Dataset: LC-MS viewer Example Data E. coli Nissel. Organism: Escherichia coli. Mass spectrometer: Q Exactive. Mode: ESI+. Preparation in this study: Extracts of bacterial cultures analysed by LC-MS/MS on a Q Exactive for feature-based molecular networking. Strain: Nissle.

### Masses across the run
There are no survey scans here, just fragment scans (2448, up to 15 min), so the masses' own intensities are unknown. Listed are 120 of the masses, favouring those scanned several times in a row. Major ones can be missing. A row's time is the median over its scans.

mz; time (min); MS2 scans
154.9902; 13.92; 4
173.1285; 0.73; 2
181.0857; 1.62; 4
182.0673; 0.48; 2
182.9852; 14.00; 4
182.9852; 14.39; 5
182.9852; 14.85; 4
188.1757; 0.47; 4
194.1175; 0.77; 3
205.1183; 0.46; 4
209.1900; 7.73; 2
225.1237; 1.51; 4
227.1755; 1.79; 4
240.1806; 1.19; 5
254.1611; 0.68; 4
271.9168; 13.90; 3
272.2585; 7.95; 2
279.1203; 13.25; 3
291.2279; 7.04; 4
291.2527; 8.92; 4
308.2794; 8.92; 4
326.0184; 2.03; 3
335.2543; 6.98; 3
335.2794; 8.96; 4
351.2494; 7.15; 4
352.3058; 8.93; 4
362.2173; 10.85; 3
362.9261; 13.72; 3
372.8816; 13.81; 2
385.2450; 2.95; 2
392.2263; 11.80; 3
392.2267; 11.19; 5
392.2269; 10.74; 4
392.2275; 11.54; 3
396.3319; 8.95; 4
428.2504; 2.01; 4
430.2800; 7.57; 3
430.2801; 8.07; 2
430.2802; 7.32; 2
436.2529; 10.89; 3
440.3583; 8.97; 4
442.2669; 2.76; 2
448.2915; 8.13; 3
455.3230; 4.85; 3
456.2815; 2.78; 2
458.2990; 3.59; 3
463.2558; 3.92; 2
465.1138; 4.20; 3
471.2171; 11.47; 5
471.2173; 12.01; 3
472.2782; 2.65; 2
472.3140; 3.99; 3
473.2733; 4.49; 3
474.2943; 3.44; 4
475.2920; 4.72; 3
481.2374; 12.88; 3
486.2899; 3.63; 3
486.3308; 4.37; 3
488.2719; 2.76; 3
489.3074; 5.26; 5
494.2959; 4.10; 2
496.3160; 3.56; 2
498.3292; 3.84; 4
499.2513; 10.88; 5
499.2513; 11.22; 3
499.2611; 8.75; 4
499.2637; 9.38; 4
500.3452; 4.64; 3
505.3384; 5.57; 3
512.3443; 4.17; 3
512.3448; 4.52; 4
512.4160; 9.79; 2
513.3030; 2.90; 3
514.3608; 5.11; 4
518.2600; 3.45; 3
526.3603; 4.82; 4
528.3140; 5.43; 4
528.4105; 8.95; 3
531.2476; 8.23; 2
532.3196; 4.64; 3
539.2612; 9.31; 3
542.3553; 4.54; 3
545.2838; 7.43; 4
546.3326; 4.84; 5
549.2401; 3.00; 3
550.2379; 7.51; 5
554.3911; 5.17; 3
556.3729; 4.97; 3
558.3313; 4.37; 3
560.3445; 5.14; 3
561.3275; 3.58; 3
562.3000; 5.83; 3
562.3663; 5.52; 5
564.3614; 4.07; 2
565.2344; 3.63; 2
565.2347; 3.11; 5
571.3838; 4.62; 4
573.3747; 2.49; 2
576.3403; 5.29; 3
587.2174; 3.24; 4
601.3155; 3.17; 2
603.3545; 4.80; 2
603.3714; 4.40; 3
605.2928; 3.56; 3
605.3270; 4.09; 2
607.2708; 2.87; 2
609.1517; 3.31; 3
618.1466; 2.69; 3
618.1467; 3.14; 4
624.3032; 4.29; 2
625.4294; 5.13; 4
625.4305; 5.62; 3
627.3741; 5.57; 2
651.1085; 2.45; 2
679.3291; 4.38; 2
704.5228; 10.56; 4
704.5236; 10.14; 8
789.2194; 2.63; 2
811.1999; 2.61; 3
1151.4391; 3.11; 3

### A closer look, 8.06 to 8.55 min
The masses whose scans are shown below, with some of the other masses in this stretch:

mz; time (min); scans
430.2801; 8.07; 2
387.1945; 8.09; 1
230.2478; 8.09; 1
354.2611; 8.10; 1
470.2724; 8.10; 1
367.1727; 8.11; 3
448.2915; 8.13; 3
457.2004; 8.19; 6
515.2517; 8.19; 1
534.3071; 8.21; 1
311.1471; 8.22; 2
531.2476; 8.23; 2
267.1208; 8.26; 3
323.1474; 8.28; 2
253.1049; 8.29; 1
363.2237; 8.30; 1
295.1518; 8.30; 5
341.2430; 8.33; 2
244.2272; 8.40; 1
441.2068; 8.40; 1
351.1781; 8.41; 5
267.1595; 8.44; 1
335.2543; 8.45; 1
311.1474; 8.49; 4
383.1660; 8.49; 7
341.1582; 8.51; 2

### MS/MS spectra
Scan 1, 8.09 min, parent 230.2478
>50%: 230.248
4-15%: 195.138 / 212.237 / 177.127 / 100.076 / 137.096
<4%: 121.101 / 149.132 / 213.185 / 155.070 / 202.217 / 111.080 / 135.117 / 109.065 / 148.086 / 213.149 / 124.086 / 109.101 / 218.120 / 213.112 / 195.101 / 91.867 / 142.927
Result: Best ion formula, uncertain: C14H32NO+.

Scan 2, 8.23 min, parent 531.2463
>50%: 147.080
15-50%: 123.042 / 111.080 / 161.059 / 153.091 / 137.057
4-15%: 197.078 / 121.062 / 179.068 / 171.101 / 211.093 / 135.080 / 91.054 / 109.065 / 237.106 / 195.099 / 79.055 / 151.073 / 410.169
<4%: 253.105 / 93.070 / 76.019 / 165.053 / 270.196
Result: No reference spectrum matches. No formula scored well. By mass alone: 109.065 C7H9O+, 91.054 C7H7+.

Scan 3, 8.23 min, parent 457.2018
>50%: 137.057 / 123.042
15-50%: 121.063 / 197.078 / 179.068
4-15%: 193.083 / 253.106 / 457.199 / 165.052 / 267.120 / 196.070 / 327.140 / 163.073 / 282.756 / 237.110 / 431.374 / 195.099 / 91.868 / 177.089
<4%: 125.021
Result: Best ion formula, uncertain: C20H34NaO10+. A better scan would help confirm this. Estimated probability 0.72.
Peak formulas, by exact mass:
- 457.199 C20H34NaO10+ precursor
- 327.140 C14H24NaO7+
- 267.120 C12H20NaO5+
- 253.106 C11H18NaO5+
- 237.110 C11H18NaO4+
- 197.078 C8H14NaO4+
- 195.099 C9H16NaO3+
- 193.083 C9H14NaO3+
- 179.068 C8H12NaO3+
- 177.089 C9H14NaO2+
- 165.052 C7H10NaO3+
- 163.073 C8H12NaO2+
- 137.057 C6H10NaO2+
- 123.042 C5H8NaO2+
- 121.063 C6H10NaO+

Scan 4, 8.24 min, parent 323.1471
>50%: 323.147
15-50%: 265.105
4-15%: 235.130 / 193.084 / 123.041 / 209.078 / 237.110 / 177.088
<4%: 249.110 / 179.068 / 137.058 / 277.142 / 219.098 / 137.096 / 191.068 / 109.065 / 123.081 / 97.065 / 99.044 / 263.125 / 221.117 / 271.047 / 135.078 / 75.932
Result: Ion C15H24NaO6+, likely [M+Na]+ of C15H24O6; structure open. Estimated probability 0.88.
Peak formulas, by exact mass:
- 323.147 C15H24NaO6+ precursor
- 277.142 C14H22NaO4+ loss of CH2O2
- 265.105 C12H18NaO5+ loss of C3H6O
- 263.125 C13H20NaO4+ loss of C2H4O2
- 249.110 C12H18NaO4+ loss of C3H6O2
- 237.110 C11H18NaO4+ loss of C4H6O2
- 235.130 C12H20NaO3+ loss of C3H4O3
- 221.117 C13H17O3+
- 219.098 C11H16NaO3+
- 209.078 C9H14NaO4+
- 193.084 C9H14NaO3+
- 191.068 C9H12NaO3+
- 179.068 C8H12NaO3+
- 177.088 C9H14NaO2+
- 137.096 C9H13O+
- 137.058 C6H10NaO2+
- 135.078 C7H12NaO+
- 123.081 C8H11O+
- 123.041 C5H8NaO2+
- 109.065 C7H9O+
- 99.044 C5H7O2+
- 97.065 C6H9O+

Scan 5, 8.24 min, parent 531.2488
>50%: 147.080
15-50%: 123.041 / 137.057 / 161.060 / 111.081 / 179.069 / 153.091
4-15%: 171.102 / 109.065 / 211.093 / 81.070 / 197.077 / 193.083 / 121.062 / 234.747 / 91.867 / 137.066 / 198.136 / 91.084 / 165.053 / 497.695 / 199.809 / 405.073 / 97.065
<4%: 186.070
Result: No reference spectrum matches. No formula scored well. By mass alone: 171.102 C9H15O3+, 111.081 C7H11O+, 109.065 C7H9O+, 81.070 C6H9+.

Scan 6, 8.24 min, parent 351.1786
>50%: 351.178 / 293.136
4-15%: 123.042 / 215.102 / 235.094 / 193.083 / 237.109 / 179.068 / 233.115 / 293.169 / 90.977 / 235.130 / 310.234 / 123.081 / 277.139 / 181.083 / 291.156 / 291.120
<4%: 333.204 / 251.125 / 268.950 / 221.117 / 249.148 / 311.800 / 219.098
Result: Ion C17H28NaO6+, likely [M+Na]+ of C17H28O6; structure open. Estimated probability 0.84.
Peak formulas, by exact mass:
- 351.178 C17H28NaO6+ precursor
- 293.136 C14H22NaO5+ loss of C3H6O
- 291.156 C15H24NaO4+ loss of C2H4O2
- 291.120 C14H20NaO5+ loss of C3H8O
- 251.125 C12H20NaO4+
- 249.148 C15H21O3+
- 237.109 C11H18NaO4+
- 235.130 C12H20NaO3+
- 235.094 C11H16NaO4+
- 233.115 C12H18NaO3+
- 221.117 C13H17O3+
- 193.083 C9H14NaO3+
- 181.083 C8H14NaO3+
- 179.068 C8H12NaO3+
- 123.081 C8H11O+
- 123.042 C5H8NaO2+

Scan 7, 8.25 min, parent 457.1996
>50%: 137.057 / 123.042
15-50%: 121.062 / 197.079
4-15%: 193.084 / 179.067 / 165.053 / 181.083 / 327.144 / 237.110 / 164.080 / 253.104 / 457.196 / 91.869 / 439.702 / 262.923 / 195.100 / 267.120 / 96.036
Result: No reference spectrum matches. Formula candidates: C27H30NaO5+ 0.09.

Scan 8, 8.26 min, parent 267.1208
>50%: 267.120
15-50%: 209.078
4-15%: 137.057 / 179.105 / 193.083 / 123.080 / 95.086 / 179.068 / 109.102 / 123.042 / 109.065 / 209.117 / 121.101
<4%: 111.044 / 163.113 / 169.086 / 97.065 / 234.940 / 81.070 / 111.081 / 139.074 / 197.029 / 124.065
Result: Ion C12H20NaO5+, likely [M+Na]+ of C12H20O5; structure open. Estimated probability 0.84.
Peak formulas, by exact mass:
- 267.120 C12H20NaO5+ precursor
- 209.117 C12H17O3+
- 209.078 C9H14NaO4+ loss of C3H6O
- 193.083 C9H14NaO3+ loss of C3H6O2
- 179.105 C9H16NaO2+ loss of C3H4O3
- 179.068 C8H12NaO3+ loss of C4H8O2
- 169.086 C9H13O3+ loss of C3H7NaO2
- 163.113 C11H15O+
- 139.074 C8H11O2+
- 137.057 C6H10NaO2+
- 123.080 C8H11O+
- 123.042 C5H8NaO2+
- 121.101 C9H13+
- 111.081 C7H11O+
- 111.044 C6H7O2+
- 109.102 C8H13+
- 109.065 C7H9O+
- 97.065 C6H9O+
- 95.086 C7H11+
- 81.070 C6H9+

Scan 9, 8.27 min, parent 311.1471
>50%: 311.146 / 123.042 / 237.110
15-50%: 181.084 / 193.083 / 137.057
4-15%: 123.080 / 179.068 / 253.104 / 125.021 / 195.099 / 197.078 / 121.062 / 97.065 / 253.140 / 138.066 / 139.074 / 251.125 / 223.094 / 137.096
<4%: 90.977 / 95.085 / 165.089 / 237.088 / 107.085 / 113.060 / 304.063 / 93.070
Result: Ion C14H24NaO6+, likely [M+Na]+ of C14H24O6; structure open. Estimated probability 0.85.
Peak formulas, by exact mass:
- 311.146 C14H24NaO6+ precursor
- 253.140 C12H22NaO4+ loss of C2H2O2
- 253.104 C11H18NaO5+ loss of C3H6O
- 251.125 C12H20NaO4+ loss of C2H4O2
- 237.110 C11H18NaO4+ loss of C3H6O2
- 223.094 C10H16NaO4+ loss of C4H8O2
- 197.078 C8H14NaO4+
- 195.099 C9H16NaO3+
- 193.083 C9H14NaO3+
- 181.084 C8H14NaO3+
- 179.068 C8H12NaO3+
- 165.089 C8H14NaO2+
- 139.074 C6H12NaO2+
- 137.096 C9H13O+
- 137.057 C6H10NaO2+
- 125.021 C4H6NaO3+
- 123.080 C8H11O+
- 123.042 C5H8NaO2+
- 121.062 C6H10NaO+
- 113.060 C6H9O2+
- 107.085 C8H11+
- 97.065 C6H9O+
- 95.085 C7H11+
- 93.070 C7H9+

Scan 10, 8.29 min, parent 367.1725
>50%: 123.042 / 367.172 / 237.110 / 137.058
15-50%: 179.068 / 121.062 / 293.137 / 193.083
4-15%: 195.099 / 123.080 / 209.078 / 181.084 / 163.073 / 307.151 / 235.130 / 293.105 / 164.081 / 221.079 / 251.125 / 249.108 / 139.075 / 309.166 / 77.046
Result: Ion C17H28NaO7+, likely [M+Na]+ of C17H28O7; structure open. Estimated probability 0.83.
Peak formulas, by exact mass:
- 367.172 C17H28NaO7+ precursor
- 309.166 C15H26NaO5+ loss of C2H2O2
- 307.151 C15H24NaO5+ loss of C2H4O2
- 251.125 C12H20NaO4+
- 237.110 C11H18NaO4+
- 235.130 C12H20NaO3+
- 221.079 C10H14NaO4+
- 209.078 C9H14NaO4+
- 195.099 C9H16NaO3+
- 193.083 C9H14NaO3+
- 181.084 C8H14NaO3+
- 179.068 C8H12NaO3+
- 163.073 C8H12NaO2+
- 139.075 C8H11O2+
- 137.058 C6H10NaO2+
- 123.080 C8H11O+
- 123.042 C5H8NaO2+
- 121.062 C6H10NaO+

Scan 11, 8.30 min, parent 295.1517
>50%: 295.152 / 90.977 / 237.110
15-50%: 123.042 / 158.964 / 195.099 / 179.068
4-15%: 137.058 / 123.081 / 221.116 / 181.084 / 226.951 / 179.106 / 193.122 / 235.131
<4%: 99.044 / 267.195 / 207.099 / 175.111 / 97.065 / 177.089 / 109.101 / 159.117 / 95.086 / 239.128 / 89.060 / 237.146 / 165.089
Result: Best ion formula, uncertain: C14H24NaO5+. Estimated probability 0.58.
Peak formulas, by exact mass:
- 295.152 C14H24NaO5+ precursor
- 237.110 C11H18NaO4+ loss of C3H6O
- 235.131 C12H20NaO3+ loss of C2H4O2
- 221.116 C11H18NaO3+ loss of C3H6O2
- 207.099 C10H16NaO3+ loss of C4H8O2
- 195.099 C9H16NaO3+
- 193.122 C12H17O2+
- 181.084 C8H14NaO3+
- 179.068 C8H12NaO3+
- 137.058 C6H10NaO2+
- 123.081 C8H11O+
- 123.042 C5H8NaO2+
- 99.044 C5H7O2+

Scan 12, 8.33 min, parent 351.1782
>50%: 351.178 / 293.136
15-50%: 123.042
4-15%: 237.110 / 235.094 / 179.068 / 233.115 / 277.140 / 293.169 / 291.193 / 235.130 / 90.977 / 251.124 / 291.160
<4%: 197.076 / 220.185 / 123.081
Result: Ion C17H28NaO6+, likely [M+Na]+ of C17H28O6; structure open. Estimated probability 0.84.
Peak formulas, by exact mass:
- 351.178 C17H28NaO6+ precursor
- 293.136 C14H22NaO5+ loss of C3H6O
- 291.160 C17H23O4+
- 277.140 C14H22NaO4+ loss of C3H6O2
- 237.110 C11H18NaO4+
- 235.130 C12H20NaO3+
- 235.094 C11H16NaO4+
- 233.115 C12H18NaO3+
- 179.068 C8H12NaO3+
- 123.081 C8H11O+
- 123.042 C5H8NaO2+

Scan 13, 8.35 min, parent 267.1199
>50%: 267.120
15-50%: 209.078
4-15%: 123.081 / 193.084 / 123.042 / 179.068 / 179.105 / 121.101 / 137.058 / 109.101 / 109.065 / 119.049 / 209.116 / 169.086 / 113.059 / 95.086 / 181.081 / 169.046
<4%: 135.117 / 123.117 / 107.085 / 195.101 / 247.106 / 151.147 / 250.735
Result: Ion C12H20NaO5+, likely [M+Na]+ of C12H20O5; structure open. Estimated probability 0.84.
Peak formulas, by exact mass:
- 267.120 C12H20NaO5+ precursor
- 209.078 C9H14NaO4+ loss of C3H6O
- 195.101 C11H15O3+
- 193.084 C9H14NaO3+ loss of C3H6O2
- 179.105 C9H16NaO2+ loss of C3H4O3
- 179.068 C8H12NaO3+ loss of C4H8O2
- 169.086 C9H13O3+ loss of C3H7NaO2
- 169.046 C6H10NaO4+ loss of C6H10O
- 137.058 C6H10NaO2+
- 135.117 C10H15+
- 123.117 C9H15+
- 123.081 C8H11O+
- 123.042 C5H8NaO2+
- 121.101 C9H13+
- 119.049 C8H7O+
- 113.059 C6H9O2+
- 109.101 C8H13+
- 109.065 C7H9O+
- 107.085 C8H11+
- 95.086 C7H11+

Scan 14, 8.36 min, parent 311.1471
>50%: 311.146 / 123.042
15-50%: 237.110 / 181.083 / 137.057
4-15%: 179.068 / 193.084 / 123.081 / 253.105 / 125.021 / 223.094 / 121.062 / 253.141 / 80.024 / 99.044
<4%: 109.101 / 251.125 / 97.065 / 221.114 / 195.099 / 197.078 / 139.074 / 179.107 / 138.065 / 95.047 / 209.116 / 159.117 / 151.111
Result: Ion C14H24NaO6+, likely [M+Na]+ of C14H24O6; structure open. Estimated probability 0.86.
Peak formulas, by exact mass:
- 311.146 C14H24NaO6+ precursor
- 253.141 C12H22NaO4+ loss of C2H2O2
- 253.105 C11H18NaO5+ loss of C3H6O
- 251.125 C12H20NaO4+ loss of C2H4O2
- 237.110 C11H18NaO4+ loss of C3H6O2
- 223.094 C10H16NaO4+ loss of C4H8O2
- 221.114 C11H18NaO3+ loss of C3H6O3
- 197.078 C8H14NaO4+
- 195.099 C9H16NaO3+
- 193.084 C9H14NaO3+
- 181.083 C8H14NaO3+
- 179.107 C11H15O2+
- 179.068 C8H12NaO3+
- 159.117 C12H15+
- 137.057 C6H10NaO2+
- 125.021 C4H6NaO3+
- 123.081 C8H11O+
- 123.042 C5H8NaO2+
- 121.062 C6H10NaO+
- 109.101 C8H13+
- 99.044 C5H7O2+
- 97.065 C6H9O+
- 95.047 C4H8NaO+

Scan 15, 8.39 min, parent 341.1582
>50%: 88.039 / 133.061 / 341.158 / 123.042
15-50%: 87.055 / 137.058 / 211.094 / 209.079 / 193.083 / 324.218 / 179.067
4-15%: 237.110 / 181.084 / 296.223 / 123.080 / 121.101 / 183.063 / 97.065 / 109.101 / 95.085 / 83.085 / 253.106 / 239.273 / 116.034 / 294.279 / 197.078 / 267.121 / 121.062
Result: Best ion formula, uncertain: C15H26NaO7+. A better scan would help confirm this.

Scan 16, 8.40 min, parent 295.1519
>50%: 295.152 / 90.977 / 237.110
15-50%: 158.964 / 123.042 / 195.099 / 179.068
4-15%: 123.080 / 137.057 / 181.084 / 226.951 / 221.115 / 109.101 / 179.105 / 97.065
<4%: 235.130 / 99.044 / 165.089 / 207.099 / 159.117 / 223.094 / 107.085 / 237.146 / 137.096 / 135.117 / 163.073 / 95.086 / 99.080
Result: Best ion formula, uncertain: C14H24NaO5+. Estimated probability 0.58.
Peak formulas, by exact mass:
- 295.152 C14H24NaO5+ precursor
- 237.110 C11H18NaO4+ loss of C3H6O
- 235.130 C12H20NaO3+ loss of C2H4O2
- 221.115 C11H18NaO3+ loss of C3H6O2
- 195.099 C9H16NaO3+
- 181.084 C8H14NaO3+
- 179.105 C9H16NaO2+
- 179.068 C8H12NaO3+
- 137.057 C6H10NaO2+
- 123.080 C8H11O+
- 123.042 C5H8NaO2+
- 109.101 C8H13+
- 97.065 C6H9O+

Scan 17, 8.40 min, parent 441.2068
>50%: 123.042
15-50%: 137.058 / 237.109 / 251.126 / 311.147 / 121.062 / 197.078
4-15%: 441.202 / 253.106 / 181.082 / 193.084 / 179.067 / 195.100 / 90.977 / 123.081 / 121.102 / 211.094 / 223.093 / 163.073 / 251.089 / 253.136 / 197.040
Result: Probably not a sample metabolite as such: magnesium adduct ion, MgC17H34N2O8Na+. Estimated probability 0.56.

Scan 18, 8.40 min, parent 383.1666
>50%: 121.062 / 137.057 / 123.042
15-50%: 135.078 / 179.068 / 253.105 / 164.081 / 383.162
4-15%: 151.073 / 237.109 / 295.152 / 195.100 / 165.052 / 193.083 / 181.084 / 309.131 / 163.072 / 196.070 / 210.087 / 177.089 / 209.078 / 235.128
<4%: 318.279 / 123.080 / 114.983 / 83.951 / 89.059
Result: Ion C17H28NaO8+, likely [M+Na]+ of C17H28O8; structure open. Estimated probability 0.81.
Peak formulas, by exact mass:
- 309.131 C14H22NaO6+ loss of C3H6O2
- 295.152 C14H24NaO5+ loss of C3H4O3
- 253.105 C11H18NaO5+
- 237.109 C11H18NaO4+
- 209.078 C9H14NaO4+
- 195.100 C9H16NaO3+
- 193.083 C9H14NaO3+
- 181.084 C8H14NaO3+
- 179.068 C8H12NaO3+
- 177.089 C9H14NaO2+
- 165.052 C7H10NaO3+
- 163.072 C8H12NaO2+
- 151.073 C7H12NaO2+
- 137.057 C6H10NaO2+
- 135.078 C7H12NaO+
- 123.042 C5H8NaO2+
- 121.062 C6H10NaO+

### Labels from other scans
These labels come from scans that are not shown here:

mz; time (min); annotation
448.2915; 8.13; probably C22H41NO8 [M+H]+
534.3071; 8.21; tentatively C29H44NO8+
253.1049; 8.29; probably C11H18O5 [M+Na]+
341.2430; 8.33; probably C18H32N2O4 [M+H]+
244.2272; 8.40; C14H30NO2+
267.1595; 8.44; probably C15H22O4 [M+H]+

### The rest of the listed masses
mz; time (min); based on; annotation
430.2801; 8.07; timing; probably [M+H-H2O]+ of the molecule that gives 448.2915 (C22H41NO8)
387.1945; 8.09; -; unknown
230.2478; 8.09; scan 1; tentatively C14H32NO+
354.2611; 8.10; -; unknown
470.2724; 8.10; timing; probably [M+Na]+ of the molecule that gives 448.2915 (C22H41NO8)
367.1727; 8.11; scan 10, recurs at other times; probably C17H28O7 [M+Na]+ (perhaps background, or a peak's tail)
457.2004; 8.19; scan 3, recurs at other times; tentatively C20H34NaO10+ (perhaps background, or a peak's tail)
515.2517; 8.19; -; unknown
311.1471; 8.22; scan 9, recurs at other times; probably C14H24O6 [M+Na]+ (perhaps background, or a peak's tail)
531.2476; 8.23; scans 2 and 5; unknown
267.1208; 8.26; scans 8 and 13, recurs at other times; probably C12H20O5 [M+Na]+ (perhaps background, or a peak's tail)
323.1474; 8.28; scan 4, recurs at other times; probably C15H24O6 [M+Na]+ (perhaps background, or a peak's tail)
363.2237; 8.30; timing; probably [M+Na]+ of the molecule that gives 341.2430 (C18H32N2O4)
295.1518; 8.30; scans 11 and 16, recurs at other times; tentatively C14H24NaO5+ (perhaps background, or a peak's tail)
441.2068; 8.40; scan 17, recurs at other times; probably a magnesium adduct ion (perhaps background, or a peak's tail)
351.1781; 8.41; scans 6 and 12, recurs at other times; probably C17H28O6 [M+Na]+ (perhaps background, or a peak's tail)
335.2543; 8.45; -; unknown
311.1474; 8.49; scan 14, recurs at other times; probably C14H24O6 [M+Na]+ (perhaps background, or a peak's tail)
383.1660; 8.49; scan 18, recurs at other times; probably C17H28O8 [M+Na]+ (perhaps background, or a peak's tail)
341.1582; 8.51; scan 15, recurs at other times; tentatively C15H26NaO7+ (perhaps background, or a peak's tail)

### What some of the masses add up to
- At 8.13 min, 3 masses probably come from one molecule, C22H41NO8: 448.2915 [M+H]+, 470.2724 [M+Na]+ and 430.2801 [M+H-H2O]+.
- At 8.33 min, 2 masses probably come from one molecule, C18H32N2O4: 341.2430 [M+H]+ and 363.2237 [M+Na]+.